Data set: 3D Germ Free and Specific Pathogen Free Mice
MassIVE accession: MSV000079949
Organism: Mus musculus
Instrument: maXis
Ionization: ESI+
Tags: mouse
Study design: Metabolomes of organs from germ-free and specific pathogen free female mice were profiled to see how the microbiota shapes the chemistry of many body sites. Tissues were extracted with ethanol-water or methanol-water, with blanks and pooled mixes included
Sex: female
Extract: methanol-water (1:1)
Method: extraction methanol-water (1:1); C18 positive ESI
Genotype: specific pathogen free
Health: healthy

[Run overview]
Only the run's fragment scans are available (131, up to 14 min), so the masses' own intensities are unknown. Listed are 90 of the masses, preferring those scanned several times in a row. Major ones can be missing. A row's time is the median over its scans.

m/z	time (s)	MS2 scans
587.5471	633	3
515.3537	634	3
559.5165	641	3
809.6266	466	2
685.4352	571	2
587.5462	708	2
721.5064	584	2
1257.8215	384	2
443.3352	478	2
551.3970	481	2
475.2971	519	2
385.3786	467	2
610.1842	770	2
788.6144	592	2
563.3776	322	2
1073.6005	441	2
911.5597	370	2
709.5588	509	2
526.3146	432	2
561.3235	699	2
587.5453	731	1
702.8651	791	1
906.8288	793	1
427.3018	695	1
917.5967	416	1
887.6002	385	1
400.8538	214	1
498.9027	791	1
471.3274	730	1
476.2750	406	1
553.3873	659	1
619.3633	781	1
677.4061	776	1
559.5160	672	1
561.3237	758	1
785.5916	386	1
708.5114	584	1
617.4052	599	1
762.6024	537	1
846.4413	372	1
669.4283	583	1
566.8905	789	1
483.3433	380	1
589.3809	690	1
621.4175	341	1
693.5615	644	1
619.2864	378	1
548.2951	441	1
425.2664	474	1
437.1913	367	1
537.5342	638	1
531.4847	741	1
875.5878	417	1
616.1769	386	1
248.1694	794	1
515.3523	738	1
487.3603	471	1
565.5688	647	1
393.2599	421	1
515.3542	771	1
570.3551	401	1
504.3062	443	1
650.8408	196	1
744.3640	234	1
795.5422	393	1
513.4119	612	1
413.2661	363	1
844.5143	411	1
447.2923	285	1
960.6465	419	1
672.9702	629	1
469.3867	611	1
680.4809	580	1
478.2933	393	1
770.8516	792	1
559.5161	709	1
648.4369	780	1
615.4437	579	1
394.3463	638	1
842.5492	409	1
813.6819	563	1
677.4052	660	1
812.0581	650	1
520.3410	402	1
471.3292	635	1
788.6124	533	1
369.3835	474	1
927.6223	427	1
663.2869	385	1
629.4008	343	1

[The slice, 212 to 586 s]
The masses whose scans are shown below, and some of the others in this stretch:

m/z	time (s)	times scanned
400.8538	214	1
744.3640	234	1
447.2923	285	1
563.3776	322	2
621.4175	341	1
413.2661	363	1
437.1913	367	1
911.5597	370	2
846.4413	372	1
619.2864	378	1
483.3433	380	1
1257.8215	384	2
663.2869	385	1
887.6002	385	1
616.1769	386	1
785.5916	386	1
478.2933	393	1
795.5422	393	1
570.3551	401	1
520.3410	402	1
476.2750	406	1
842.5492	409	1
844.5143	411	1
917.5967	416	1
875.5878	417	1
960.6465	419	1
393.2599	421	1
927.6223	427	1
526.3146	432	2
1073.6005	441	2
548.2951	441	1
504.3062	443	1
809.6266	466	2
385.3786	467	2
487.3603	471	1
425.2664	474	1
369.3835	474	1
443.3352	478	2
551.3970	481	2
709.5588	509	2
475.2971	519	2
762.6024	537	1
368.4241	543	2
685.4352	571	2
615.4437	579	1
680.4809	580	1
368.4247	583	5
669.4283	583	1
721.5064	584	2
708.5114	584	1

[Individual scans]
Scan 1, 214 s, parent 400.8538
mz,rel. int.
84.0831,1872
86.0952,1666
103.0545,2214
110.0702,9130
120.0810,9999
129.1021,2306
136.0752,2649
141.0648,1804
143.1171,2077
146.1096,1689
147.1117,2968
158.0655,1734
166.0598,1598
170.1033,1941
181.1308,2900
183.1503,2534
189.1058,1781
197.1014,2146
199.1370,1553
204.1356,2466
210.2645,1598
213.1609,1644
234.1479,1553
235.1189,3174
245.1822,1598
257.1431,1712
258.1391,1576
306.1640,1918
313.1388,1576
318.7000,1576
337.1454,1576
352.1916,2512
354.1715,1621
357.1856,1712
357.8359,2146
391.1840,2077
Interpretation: By mass alone: 170.1033 C6H12N5O+, 120.0810 C8H10N+, 103.0545 C8H7+. Formula: undetermined. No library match.

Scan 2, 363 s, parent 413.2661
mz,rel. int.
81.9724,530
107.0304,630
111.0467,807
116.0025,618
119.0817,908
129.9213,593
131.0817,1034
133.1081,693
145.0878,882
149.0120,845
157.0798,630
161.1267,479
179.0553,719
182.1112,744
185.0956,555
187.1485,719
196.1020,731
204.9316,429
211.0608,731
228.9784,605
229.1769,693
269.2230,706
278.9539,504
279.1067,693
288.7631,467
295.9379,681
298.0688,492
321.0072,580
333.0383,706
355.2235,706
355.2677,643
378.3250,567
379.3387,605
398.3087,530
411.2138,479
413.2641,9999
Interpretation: Ion formula probably C24H38NaO4+. This scan alone may not settle the call.

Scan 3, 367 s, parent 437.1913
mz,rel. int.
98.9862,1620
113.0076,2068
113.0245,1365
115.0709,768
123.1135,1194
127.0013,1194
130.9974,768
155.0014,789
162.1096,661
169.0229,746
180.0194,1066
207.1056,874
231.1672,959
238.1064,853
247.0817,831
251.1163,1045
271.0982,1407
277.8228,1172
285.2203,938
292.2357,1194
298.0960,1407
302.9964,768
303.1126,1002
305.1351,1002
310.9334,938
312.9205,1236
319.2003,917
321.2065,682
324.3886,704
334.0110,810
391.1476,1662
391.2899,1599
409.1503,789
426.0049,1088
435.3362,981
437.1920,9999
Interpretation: Ion formula probably C24H30NaO6+. This scan alone may not settle the call.

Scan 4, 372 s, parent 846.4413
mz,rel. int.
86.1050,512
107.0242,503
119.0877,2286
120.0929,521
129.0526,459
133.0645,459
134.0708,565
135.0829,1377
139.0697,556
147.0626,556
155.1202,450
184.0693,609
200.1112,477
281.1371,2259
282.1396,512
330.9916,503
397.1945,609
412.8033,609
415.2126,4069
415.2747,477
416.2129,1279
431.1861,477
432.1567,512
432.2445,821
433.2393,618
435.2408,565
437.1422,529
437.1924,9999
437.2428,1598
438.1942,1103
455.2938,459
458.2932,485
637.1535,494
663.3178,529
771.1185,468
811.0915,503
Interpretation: Ion formula probably C48H64NO12+. This ion alone may not settle the call. (p = 0.76).
Annotated peaks:
m/z 663.3178 C38H47O10+ (C10H17NO2 lost)
m/z 458.2932 C20H44NO10+
m/z 455.2938 C32H39O2+
m/z 437.2428 C23H35NO7+•
m/z 437.1924 C33H25O+
m/z 437.1422 C21H25O10+
m/z 433.2393 C28H33O4+
m/z 432.2445 C17H38NO11+
m/z 431.1861 C27H27O5+
m/z 415.2126 C24H31O6+
m/z 397.1945 C31H25+
m/z 330.9916 C11H7O12+
m/z 281.1371 C15H21O5+
m/z 133.0645 C9H9O+

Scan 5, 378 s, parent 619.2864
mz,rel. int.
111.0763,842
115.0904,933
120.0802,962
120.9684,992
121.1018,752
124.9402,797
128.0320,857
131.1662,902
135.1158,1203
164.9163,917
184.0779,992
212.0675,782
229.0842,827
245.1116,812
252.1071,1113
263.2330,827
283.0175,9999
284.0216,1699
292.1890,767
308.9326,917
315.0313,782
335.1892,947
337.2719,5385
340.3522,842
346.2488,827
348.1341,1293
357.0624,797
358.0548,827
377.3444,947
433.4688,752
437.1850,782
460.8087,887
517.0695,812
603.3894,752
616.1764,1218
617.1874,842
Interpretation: A weak lead: LPI 18:2, C27H49O12P, [M+Na]+. (p = 0.58).
Annotated peaks:
m/z 348.1341 C15H25O7P+•
m/z 283.0175 C6H13NaO9P+
m/z 263.2330 C16H32NaO+
m/z 135.1158 C10H15+
m/z 121.1018 C9H13+
m/z 120.9684 C2H2O4P+

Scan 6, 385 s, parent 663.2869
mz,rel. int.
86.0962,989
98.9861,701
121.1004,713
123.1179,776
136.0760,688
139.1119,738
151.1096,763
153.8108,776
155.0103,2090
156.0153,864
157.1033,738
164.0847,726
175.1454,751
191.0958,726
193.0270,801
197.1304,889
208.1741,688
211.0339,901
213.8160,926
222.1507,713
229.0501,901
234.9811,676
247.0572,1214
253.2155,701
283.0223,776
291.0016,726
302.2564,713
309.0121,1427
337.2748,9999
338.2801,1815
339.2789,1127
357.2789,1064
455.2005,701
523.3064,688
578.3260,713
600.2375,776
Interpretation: By mass alone: 139.1119 C9H15O+, 136.0760 C8H10NO+, 121.1004 C9H13+, 86.0962 C5H12N+. Formula: undetermined. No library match.

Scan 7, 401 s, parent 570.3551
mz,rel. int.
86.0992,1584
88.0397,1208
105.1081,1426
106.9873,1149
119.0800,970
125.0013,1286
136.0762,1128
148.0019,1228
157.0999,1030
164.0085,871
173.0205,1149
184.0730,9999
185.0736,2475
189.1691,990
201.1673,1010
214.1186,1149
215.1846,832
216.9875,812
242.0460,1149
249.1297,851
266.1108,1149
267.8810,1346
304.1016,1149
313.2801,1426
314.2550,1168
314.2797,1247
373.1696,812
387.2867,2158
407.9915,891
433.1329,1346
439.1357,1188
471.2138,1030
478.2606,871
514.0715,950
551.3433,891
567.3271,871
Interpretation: C30H53NO7P+; most likely C30H52NO7P as [M+H]+. No structure assigned. This scan alone may not settle the call. (p = 0.73).
Annotated peaks:
m/z 242.0460 C13H8NO4+
m/z 184.0730 C5H15NO4P+
m/z 173.0205 C3H10O6P+
m/z 136.0762 C8H10NO+
m/z 88.0397 C3H6NO2+

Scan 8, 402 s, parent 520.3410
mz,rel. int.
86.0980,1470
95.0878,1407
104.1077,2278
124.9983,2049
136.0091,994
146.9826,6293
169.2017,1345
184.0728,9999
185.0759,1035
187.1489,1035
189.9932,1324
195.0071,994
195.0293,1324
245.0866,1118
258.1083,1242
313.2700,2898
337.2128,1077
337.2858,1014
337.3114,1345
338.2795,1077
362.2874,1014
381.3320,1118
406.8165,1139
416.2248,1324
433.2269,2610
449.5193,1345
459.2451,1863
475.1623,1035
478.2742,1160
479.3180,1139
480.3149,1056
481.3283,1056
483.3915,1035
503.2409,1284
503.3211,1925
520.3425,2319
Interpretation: A weak lead: LPC 18:2, C26H50NO7P, [M+H]+. Some main peaks are unassigned, so the spectrum may be mixed.

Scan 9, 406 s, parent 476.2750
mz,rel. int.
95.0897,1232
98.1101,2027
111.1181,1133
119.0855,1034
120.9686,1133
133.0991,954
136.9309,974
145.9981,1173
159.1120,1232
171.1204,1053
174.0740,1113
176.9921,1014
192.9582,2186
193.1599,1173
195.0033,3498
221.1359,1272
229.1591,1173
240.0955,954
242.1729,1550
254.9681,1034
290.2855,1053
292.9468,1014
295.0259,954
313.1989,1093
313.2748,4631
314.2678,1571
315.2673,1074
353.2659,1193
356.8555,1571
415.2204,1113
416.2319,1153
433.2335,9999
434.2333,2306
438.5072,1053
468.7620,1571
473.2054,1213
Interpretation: Likely the lipid LPE 16:0 (C21H44NO7P, [M+Na]+). (p = 0.75).
Annotated peaks:
m/z 433.2335 C19H39NaO7P+ (C2H5N lost)
m/z 415.2204 C19H37NaO6P+ (C2H7NO lost)
m/z 353.2659 C19H38NaO4+ (C2H6NO3P lost)
m/z 314.2678 C18H36NO3+ (C3H8NaO4P lost)
m/z 313.2748 C19H37O3+ (C2H7NNaO4P lost)
m/z 290.2855 C20H36N+
m/z 242.1729 C11H25NNaO3+
m/z 229.1591 C16H21O+
m/z 195.0033 C3H9NaO6P+
m/z 193.1599 C13H21O+
m/z 176.9921 C3H7NaO5P+
m/z 174.0740 C5H13NNaO4+
m/z 145.9981 C2H6NNaO3P+
m/z 120.9686 C2H2O4P+
m/z 119.0855 C9H11+

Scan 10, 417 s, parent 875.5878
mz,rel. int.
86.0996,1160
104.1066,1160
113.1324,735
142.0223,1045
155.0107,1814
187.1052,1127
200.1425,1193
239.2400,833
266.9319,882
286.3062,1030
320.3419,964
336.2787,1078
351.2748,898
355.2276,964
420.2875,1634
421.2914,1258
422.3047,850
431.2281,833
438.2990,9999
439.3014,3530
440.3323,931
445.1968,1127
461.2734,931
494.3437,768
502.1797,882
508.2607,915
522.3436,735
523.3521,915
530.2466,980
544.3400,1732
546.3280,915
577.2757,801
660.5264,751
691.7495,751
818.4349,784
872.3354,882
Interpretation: Ion formula probably C42H89N2O12P2+. This ion alone may not settle the call. (p = 0.68).
Annotated peaks:
m/z 660.5264 C37H76NO4P2+
m/z 530.2466 C18H46NO12P2+
m/z 523.3521 C25H52N2O7P+
m/z 440.3323 C32H42N+
m/z 351.2748 C18H39O6+
m/z 200.1425 C14H18N+
m/z 155.0107 C3H8O5P+
m/z 113.1324 C8H17+
m/z 104.1066 C5H14NO+

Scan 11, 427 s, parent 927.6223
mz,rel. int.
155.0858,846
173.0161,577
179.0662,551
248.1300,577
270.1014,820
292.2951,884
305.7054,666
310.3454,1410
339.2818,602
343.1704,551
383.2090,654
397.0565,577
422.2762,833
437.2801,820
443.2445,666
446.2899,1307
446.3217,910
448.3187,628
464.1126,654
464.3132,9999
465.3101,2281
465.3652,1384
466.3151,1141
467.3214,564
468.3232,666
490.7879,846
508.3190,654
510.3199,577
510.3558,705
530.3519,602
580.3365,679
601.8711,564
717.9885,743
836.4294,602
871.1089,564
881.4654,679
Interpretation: Ion formula probably C46H93N2O12P2+. This ion alone may not settle the call. (p = 0.79).
Annotated peaks:
m/z 580.3365 C24H56NO10P2+
m/z 510.3558 C25H53NO7P+
m/z 510.3199 C24H49NO8P+
m/z 310.3454 C21H44N+
m/z 270.1014 C9H22NO4P2+
m/z 179.0662 C5H11N2O5+

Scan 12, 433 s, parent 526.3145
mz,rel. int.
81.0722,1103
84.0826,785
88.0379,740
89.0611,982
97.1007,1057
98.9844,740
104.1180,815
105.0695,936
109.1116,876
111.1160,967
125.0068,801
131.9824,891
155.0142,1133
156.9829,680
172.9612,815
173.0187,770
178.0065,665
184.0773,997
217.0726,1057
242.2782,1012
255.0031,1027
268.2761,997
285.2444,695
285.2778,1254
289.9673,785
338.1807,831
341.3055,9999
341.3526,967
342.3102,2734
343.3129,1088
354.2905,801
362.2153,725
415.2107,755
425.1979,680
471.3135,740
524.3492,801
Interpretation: Likely the lipid LPS 18:0 (C24H48NO9P, [M+H]+). (p = 0.75).
Annotated peaks:
m/z 415.2107 C17H36O9P+ (C7H13N lost)
m/z 341.3055 C21H41O3+ (C3H8NO6P lost)
m/z 285.2778 C18H37O2+
m/z 217.0726 C12H11NO3+•
m/z 111.1160 C8H15+
m/z 105.0695 C8H9+
m/z 98.9844 H4O4P+
m/z 97.1007 C7H13+

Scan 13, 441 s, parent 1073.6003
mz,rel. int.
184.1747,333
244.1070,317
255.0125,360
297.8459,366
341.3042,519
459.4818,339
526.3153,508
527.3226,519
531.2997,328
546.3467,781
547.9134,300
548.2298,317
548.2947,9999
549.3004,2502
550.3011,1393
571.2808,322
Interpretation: Ion formula probably C48H96N2NaO18P2+. Some main peaks are unassigned, so the spectrum may be mixed.

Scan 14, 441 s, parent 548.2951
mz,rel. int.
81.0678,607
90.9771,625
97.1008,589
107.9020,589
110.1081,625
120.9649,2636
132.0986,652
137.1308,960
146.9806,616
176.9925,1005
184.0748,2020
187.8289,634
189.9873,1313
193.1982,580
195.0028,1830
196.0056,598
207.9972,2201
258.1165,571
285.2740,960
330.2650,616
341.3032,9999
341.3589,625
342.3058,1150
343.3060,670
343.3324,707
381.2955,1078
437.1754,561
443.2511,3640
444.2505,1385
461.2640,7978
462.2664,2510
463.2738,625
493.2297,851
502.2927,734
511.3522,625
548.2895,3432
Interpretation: A weak lead: LPS 18:0, C24H48NO9P, [M+Na]+. (p = 0.57).
Annotated peaks:
m/z 548.2895 C24H48NNaO9P+ (precursor)
m/z 502.2927 C23H46NNaO7P+ (CH2O2 lost)
m/z 381.2955 C21H42NaO4+ (C3H6NO5P lost)
m/z 341.3032 C21H41O3+
m/z 330.2650 C18H36NO4+
m/z 207.9972 C3H8NNaO6P+
m/z 195.0028 C3H9NaO6P+
m/z 189.9873 C3H6NNaO5P+
m/z 184.0748 C12H10NO+
m/z 176.9925 C3H7NaO5P+
m/z 97.1008 C7H13+

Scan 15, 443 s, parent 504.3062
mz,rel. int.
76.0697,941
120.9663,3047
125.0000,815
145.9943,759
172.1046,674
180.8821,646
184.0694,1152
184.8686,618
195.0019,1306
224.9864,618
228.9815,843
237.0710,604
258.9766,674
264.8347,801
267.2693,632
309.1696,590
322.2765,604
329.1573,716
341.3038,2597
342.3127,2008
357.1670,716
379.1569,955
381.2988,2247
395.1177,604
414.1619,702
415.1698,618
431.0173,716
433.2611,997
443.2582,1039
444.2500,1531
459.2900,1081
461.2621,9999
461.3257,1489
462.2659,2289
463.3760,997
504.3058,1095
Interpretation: Likely the lipid LPE 18:0 (C23H48NO7P, [M+Na]+). (p = 0.75).
Annotated peaks:
m/z 504.3058 C23H48NNaO7P+ (precursor)
m/z 461.2621 C21H43NaO7P+ (C2H5N lost)
m/z 444.2500 C20H40NNaO6P+ (C3H8O lost)
m/z 381.2988 C21H42NaO4+ (C2H6NO3P lost)
m/z 341.3038 C21H41O3+ (C2H7NNaO4P lost)
m/z 267.2693 C18H35O+
m/z 195.0019 C3H9NaO6P+

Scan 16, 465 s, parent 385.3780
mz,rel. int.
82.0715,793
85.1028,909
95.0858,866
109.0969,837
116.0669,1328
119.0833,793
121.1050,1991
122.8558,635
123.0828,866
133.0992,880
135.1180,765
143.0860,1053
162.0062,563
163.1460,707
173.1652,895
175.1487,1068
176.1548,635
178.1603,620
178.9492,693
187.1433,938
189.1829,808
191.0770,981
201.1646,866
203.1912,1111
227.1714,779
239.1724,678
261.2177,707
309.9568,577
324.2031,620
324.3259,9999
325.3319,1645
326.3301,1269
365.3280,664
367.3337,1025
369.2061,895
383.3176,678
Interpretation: Ion formula probably C23H49N2O2+. This scan alone may not settle the call. (p = 0.78).
Candidates for C23H48N2O2 [M+H]+, with the chance of each:
N,N-dimethyl-3-(octadecanoylamino)propan-1-amine oxide, CCCCCCCCCCCCCCCCCC(=O)NCCC[N+](C)(C)[O-] 0.13
other 0.87
Annotated peaks:
m/z 324.3259 C21H42NO+ (C2H7NO lost)
m/z 201.1646 C15H21+
m/z 187.1433 C9H19N2O2+ (C14H30 lost)
m/z 175.1487 C13H19+
m/z 173.1652 C9H21N2O+
m/z 95.0858 C7H11+

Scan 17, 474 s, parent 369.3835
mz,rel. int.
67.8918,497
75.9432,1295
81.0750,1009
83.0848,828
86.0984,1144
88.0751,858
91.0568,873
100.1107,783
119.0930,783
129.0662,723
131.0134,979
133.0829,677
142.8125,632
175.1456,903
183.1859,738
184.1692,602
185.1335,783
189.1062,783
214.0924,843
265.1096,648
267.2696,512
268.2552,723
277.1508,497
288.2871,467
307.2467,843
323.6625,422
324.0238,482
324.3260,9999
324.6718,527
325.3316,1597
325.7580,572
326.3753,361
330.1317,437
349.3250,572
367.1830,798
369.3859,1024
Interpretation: C23H49N2O+; most likely C23H48N2O as [M+H]+. No structure assigned. (p = 0.83).
Candidates for C23H48N2O [M+H]+, with the chance of each:
Stearamidopropyl dimethylamine, CCCCCCCCCCCCCCCCCC(=O)NCCCN(C)C 0.46
N-[3-(dimethylamino)propyl]-16-methylheptadecanamide, CC(C)CCCCCCCCCCCCCCC(=O)NCCCN(C)C 0.13
N-[1-(dimethylamino)propan-2-yl]octadecanamide, CCCCCCCCCCCCCCCCCC(=O)NC(C)CN(C)C 0.04
other 0.37
Annotated peaks:
m/z 369.3859 C23H49N2O+ (precursor)
m/z 324.3260 C21H42NO+ (C2H7N lost)
m/z 267.2696 C18H35O+ (C5H14N2 lost)
m/z 184.1692 C11H22NO+ (C12H27N lost)
m/z 183.1859 C11H23N2+ (C12H26O lost)
m/z 88.0751 C4H10NO+
m/z 83.0848 C6H11+

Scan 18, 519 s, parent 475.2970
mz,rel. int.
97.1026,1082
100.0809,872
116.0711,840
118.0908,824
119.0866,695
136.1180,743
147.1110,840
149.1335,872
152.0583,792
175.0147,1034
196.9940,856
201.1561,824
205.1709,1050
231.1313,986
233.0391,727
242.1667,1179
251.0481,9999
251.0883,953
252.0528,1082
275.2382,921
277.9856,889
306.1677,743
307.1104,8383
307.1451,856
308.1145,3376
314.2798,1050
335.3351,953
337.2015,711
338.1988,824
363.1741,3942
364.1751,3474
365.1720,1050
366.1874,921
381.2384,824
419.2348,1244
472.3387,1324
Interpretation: C28H44O4P+; most likely C28H43O4P as [M+H]+. No structure assigned.

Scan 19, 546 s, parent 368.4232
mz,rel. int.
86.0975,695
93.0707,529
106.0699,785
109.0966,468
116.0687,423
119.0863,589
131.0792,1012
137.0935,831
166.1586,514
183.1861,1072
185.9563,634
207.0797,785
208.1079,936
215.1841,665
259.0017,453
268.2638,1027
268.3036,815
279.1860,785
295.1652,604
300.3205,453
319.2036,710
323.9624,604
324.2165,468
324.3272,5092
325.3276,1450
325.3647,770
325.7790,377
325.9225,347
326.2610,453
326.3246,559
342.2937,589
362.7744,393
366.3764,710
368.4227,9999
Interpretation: Ion formula probably C25H54N+. This scan alone may not settle the call.

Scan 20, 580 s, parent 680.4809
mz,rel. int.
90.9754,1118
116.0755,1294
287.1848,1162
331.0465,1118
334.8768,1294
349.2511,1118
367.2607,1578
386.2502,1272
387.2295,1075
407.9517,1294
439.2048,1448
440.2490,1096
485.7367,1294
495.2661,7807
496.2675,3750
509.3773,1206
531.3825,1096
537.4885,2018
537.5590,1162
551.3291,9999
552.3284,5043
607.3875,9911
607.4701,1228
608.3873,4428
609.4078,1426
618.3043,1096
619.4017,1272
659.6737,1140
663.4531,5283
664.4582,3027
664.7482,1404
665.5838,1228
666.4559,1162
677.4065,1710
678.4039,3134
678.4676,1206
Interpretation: Ion formula probably C42H67NO4P+. (p = 0.58). Class: Organic phosphoric acids and derivatives.
Annotated peaks:
m/z 664.4582 C42H65O4P+•
m/z 663.4531 C42H64O4P+ (NH3 lost)
m/z 609.4078 C38H58O4P+ (C4H9N lost)
m/z 608.3873 C37H55NO4P+ (C5H12 lost)
m/z 607.3875 C38H56O4P+ (C4H11N lost)
m/z 551.3291 C34H48O4P+ (C8H19N lost)
m/z 509.3773 C30H54O4P+ (C12H13N lost)
m/z 495.2661 C30H40O4P+ (C12H27N lost)
m/z 440.2490 C27H37O3P+•
m/z 439.2048 C26H32O4P+
m/z 386.2502 C27H32NO+

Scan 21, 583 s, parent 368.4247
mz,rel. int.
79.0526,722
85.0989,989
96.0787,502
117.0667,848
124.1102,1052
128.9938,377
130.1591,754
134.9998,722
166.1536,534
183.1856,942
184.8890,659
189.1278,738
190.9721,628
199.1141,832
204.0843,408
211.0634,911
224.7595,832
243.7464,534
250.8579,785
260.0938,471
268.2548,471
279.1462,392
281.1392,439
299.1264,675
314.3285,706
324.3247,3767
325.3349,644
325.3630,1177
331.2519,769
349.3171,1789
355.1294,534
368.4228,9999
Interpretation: Ion formula probably C25H54N+.

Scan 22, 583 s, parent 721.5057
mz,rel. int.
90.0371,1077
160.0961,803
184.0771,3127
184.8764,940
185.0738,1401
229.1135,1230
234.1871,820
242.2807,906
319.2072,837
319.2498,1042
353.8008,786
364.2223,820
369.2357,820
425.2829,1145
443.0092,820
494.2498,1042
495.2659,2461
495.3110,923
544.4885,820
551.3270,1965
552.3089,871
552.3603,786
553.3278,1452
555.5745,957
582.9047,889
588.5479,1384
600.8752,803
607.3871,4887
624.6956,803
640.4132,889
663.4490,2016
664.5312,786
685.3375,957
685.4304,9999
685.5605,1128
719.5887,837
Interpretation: Ion formula probably C44H70N2O4P+. This ion alone may not settle the call.

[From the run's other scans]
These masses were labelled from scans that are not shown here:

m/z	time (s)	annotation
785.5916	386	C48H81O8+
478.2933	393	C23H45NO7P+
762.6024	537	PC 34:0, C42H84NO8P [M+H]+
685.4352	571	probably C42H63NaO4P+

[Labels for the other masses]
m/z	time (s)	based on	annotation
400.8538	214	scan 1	unassigned
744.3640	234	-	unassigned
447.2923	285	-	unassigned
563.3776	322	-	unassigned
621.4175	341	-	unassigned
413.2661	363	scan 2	tentatively C24H38NaO4+
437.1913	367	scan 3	tentatively C24H30NaO6+
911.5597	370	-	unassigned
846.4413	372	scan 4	tentatively C48H64NO12+
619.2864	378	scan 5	tentatively LPI 18:2, C27H49O12P [M+Na]+
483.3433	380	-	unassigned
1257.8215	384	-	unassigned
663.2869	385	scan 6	unassigned
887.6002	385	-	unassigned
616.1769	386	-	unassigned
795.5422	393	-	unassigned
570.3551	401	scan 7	probably C30H52NO7P [M+H]+
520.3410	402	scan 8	tentatively LPC 18:2, C26H50NO7P [M+H]+ (the spectrum may be mixed)
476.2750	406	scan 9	likely LPE 16:0, C21H44NO7P [M+Na]+
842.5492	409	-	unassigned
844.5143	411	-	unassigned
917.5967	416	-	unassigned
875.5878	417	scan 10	tentatively C42H89N2O12P2+
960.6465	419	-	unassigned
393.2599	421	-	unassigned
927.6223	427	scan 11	tentatively C46H93N2O12P2+
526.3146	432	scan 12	likely LPS 18:0, C24H48NO9P [M+H]+
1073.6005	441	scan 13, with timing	probably [2M+Na]+ of the molecule that gives 548.2951 (tentatively LPS 18:0)
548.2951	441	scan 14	tentatively LPS 18:0, C24H48NO9P [M+Na]+
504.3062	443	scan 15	likely LPE 18:0, C23H48NO7P [M+Na]+
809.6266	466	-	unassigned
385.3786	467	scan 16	tentatively C23H49N2O2+
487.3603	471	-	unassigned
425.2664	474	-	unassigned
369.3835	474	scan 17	probably C23H48N2O [M+H]+
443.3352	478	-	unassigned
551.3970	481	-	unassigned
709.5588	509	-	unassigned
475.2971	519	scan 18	probably C28H43O4P [M+H]+
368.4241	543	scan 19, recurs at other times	tentatively C25H54N+ (perhaps background, or a peak's tail)
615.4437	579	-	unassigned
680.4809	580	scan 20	tentatively C42H67NO4P+
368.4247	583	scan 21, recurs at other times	tentatively C25H54N+ (perhaps background, or a peak's tail)
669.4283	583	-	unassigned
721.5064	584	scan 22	tentatively C44H70N2O4P+
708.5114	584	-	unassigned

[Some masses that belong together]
- At 441 s, 2 masses probably come from one molecule, tentatively LPS 18:0 (C24H48NO9P): 548.2951 [M+Na]+ and 1073.6005 [2M+Na]+.